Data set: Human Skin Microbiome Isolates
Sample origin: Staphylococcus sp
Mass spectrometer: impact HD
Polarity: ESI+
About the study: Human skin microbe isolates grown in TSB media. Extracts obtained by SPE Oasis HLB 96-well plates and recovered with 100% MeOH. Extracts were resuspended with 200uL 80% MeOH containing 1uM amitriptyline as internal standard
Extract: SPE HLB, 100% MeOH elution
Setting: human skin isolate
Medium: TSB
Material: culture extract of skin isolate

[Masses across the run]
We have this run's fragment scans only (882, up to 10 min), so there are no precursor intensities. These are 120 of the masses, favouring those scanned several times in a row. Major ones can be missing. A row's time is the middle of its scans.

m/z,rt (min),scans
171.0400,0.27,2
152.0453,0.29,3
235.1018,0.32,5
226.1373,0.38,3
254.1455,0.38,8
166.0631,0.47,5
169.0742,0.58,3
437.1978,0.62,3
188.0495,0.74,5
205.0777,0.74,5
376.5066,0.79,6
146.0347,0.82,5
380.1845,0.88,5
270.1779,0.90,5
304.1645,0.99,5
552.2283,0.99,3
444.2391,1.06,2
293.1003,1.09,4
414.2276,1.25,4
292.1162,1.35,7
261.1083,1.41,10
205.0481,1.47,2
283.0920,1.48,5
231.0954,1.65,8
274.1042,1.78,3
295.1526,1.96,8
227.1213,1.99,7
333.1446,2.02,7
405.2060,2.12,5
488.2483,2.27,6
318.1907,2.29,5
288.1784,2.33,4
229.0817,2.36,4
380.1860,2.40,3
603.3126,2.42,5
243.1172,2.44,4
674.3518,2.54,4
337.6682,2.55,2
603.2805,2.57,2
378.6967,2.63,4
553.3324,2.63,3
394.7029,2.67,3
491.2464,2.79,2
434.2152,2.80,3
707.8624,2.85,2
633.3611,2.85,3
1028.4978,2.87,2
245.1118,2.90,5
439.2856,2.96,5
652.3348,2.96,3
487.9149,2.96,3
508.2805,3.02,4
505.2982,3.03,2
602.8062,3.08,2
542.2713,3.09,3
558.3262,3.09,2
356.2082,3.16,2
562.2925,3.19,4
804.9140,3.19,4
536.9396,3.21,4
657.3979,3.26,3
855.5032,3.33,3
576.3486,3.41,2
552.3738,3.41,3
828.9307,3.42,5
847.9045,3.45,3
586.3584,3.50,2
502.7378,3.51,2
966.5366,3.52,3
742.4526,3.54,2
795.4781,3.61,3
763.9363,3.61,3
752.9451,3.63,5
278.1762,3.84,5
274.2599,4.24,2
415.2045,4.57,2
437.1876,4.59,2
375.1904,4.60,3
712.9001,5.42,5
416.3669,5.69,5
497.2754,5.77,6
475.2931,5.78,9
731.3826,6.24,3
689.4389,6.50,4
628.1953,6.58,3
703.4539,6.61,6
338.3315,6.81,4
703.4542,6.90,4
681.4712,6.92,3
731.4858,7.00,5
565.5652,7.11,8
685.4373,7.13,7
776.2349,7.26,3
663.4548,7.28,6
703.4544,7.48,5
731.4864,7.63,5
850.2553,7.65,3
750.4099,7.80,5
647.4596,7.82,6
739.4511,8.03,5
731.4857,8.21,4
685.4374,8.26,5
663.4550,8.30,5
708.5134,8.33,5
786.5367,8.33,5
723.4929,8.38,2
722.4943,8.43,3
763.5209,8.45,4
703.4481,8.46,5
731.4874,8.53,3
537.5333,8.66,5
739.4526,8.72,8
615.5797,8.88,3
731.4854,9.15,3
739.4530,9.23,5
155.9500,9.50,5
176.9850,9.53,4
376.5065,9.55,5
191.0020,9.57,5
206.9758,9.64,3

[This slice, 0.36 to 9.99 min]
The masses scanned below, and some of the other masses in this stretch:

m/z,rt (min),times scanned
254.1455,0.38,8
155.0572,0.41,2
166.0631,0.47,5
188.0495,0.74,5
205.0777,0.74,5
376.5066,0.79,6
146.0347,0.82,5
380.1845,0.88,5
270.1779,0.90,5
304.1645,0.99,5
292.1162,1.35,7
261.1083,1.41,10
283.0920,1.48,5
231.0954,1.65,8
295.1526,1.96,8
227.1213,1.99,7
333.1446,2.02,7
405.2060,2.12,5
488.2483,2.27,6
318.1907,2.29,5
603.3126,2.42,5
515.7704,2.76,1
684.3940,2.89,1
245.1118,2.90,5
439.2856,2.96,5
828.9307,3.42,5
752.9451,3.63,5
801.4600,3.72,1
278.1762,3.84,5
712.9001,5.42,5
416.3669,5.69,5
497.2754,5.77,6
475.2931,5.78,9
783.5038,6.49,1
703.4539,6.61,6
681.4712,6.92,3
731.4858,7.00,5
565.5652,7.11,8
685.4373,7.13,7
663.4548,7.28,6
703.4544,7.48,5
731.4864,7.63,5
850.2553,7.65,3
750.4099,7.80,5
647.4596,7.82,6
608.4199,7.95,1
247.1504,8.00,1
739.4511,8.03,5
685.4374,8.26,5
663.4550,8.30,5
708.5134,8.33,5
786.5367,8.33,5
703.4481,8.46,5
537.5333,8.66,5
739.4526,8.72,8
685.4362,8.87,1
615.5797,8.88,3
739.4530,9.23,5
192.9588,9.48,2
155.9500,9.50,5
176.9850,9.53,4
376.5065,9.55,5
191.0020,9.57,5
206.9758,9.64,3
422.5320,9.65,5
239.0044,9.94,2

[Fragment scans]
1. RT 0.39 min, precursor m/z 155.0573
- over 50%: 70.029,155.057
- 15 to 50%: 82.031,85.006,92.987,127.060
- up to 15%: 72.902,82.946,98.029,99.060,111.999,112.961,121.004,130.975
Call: By mass alone: 70.029 C3H4NO+.

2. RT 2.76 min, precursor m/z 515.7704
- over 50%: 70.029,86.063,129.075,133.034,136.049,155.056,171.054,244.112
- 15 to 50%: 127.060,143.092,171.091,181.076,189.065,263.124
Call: By mass alone: 171.091 C11H11N2+, 70.029 C3H4NO+.

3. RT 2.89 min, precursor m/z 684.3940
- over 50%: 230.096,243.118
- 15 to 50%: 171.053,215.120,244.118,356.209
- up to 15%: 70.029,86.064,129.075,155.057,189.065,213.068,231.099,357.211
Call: By mass alone: 70.029 C3H4NO+.

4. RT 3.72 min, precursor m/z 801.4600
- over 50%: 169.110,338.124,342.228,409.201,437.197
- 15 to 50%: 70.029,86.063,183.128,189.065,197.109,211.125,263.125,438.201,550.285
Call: By mass alone: 70.029 C3H4NO+.

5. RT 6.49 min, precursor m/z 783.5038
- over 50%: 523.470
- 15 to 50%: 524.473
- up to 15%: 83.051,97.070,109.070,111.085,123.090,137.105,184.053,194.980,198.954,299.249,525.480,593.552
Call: A weak lead: PI 30:0, C39H75O13P, [M+H]+. Estimated probability 0.60.
Annotated peaks: 523.470: C33H63O4+

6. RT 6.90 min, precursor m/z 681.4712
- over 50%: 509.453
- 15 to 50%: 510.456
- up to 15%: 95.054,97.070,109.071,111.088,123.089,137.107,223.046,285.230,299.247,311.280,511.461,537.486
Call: Ion formula C35H70O10P+; adduct and structure open.

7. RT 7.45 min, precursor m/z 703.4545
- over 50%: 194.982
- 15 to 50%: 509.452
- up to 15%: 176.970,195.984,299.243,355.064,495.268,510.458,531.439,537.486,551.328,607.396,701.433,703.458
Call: Ion formula probably C35H69NaO10P+.
Annotated peaks: 537.486: C32H66NaO4+ | 703.458: C35H69NaO10P+ precursor

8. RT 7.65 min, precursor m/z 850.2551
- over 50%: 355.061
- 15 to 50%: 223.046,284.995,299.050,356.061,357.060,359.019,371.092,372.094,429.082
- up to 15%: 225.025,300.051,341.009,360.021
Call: Ion formula probably C42H44NO18+. Another ion of the same compound would help confirm this. Estimated probability 0.77.
Annotated peaks: 225.025: C6H9O9+ | 356.061: C14H14NO10+ | 357.060: C18H13O8+ | 371.092: C23H15O5+ | 429.082: C21H17O10+

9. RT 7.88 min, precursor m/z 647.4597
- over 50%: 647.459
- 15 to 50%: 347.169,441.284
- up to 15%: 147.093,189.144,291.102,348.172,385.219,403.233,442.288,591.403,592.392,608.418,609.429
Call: Ion formula probably C42H64O3P+. The call may need more than this one scan.

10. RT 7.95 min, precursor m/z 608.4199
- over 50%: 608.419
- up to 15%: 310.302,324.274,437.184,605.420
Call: Ion formula probably C31H64NO6P2+. This scan alone may not settle the call.

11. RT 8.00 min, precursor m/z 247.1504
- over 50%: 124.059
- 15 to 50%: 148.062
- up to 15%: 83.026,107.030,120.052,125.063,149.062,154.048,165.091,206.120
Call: Unknown.

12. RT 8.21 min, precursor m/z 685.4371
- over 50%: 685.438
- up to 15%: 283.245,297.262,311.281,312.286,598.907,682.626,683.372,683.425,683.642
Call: Ion formula C42H63NaO4P+; adduct and structure open. Another ion of the same compound would help confirm this.

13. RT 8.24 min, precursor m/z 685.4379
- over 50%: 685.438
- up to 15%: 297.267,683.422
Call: Ion formula C42H63NaO4P+; adduct and structure open. Another ion of the same compound would help confirm this.

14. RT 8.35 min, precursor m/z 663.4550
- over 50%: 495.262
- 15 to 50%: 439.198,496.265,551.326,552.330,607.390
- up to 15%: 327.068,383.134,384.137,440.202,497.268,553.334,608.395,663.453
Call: Ion formula C42H64O4P+; adduct and structure open. This scan alone may not settle the call.

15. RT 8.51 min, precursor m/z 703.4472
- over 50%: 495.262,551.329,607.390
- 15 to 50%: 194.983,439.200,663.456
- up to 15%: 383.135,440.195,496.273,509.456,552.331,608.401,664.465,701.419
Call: Ion formula probably C42H65NaO5P+. Estimated probability 0.87.
Annotated peaks: 194.983: C6H5NaO4P+ | 439.200: C24H33NaO4P+ | 495.262: C28H41NaO4P+ | 551.329: C34H48O4P+ | 663.456: C42H64O4P+ (HNaO lost)

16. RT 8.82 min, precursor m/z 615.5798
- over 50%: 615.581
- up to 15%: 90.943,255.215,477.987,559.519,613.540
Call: Likely inorganic or metal-containing ion. Estimated probability 0.80.

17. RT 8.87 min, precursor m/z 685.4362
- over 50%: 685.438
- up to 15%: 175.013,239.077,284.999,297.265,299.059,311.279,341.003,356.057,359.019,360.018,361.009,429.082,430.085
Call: Ion formula C42H63NaO4P+; adduct and structure open. Another ion of the same compound would help confirm this.

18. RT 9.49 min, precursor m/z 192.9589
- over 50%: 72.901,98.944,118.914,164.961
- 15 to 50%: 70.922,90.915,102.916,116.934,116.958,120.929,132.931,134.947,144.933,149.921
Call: Likely inorganic or metal-containing ion. Estimated probability 0.80.

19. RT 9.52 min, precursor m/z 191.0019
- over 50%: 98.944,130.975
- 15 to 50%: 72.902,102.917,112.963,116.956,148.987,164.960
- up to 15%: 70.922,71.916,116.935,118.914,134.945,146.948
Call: Likely inorganic or metal-containing ion. Estimated probability 0.80.

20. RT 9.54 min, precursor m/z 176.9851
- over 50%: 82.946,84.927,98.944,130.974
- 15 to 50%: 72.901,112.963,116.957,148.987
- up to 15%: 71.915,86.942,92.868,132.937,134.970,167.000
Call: Likely inorganic or metal-containing ion. Estimated probability 0.80.

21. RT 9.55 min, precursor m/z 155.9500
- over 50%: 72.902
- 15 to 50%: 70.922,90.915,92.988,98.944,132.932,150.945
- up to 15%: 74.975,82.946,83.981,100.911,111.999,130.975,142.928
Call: Likely inorganic or metal-containing ion. Estimated probability 0.80.

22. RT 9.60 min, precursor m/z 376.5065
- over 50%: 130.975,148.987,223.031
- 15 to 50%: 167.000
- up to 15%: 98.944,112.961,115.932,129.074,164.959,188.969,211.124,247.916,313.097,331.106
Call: Likely inorganic or metal-containing ion. This scan alone may not settle the call. Estimated probability 0.78.

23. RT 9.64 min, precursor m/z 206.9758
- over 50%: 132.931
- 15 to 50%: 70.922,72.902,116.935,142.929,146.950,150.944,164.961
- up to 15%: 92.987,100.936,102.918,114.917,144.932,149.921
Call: Likely inorganic or metal-containing ion. Estimated probability 0.80.

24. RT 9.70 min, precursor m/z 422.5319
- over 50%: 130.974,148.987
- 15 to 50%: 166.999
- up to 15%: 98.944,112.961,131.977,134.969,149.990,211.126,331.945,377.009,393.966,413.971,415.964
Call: Likely inorganic or metal-containing ion. Estimated probability 0.80.

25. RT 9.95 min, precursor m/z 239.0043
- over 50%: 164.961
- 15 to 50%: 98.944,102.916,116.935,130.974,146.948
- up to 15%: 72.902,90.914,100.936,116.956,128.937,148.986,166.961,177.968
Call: Likely inorganic or metal-containing ion. Estimated probability 0.80.

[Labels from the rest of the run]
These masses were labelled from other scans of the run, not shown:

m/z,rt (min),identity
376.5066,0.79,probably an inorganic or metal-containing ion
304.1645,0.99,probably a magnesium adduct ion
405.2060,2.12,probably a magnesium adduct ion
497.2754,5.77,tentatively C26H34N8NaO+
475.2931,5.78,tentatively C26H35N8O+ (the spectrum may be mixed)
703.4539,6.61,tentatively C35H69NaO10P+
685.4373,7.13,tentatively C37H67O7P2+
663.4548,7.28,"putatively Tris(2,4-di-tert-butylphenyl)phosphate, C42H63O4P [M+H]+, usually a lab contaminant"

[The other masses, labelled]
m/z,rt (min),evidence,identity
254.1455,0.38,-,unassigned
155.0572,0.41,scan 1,unassigned
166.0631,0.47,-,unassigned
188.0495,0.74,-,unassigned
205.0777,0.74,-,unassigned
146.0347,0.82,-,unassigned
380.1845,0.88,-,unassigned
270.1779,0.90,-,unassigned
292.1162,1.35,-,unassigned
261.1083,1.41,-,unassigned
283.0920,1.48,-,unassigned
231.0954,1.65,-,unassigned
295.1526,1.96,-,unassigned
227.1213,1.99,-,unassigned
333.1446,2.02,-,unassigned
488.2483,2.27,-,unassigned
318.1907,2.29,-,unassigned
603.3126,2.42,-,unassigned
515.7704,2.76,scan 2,unassigned
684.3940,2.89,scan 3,unassigned
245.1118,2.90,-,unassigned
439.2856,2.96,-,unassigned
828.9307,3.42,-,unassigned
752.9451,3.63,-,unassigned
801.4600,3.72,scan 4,unassigned
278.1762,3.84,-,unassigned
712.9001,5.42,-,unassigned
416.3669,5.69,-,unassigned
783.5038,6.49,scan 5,"tentatively PI 30:0, C39H75O13P [M+H]+"
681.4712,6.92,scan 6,probably C35H70O10P+
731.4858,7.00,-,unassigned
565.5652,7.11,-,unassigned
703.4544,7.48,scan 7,tentatively C35H69NaO10P+
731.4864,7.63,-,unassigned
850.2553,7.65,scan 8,tentatively C42H44NO18+
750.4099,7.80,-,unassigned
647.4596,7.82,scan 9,tentatively C42H64O3P+
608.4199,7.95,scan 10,tentatively C31H64NO6P2+
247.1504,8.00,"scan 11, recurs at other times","unassigned (perhaps background, or a peak's tail)"
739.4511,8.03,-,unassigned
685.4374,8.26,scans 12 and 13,probably C42H63NaO4P+
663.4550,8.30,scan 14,probably C42H64O4P+
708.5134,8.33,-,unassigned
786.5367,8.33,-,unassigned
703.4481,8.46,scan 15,tentatively C42H65NaO5P+
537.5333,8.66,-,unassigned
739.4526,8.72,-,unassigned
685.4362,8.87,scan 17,probably C42H63NaO4P+
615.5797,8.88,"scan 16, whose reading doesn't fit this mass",unassigned
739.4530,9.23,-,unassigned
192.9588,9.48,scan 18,probably an inorganic or metal-containing ion
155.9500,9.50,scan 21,probably an inorganic or metal-containing ion
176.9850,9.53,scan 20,probably an inorganic or metal-containing ion
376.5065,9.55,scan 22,probably an inorganic or metal-containing ion
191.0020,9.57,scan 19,probably an inorganic or metal-containing ion
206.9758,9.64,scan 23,probably an inorganic or metal-containing ion
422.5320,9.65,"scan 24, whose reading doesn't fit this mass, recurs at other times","unassigned (perhaps background, or a peak's tail)"
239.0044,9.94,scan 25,probably an inorganic or metal-containing ion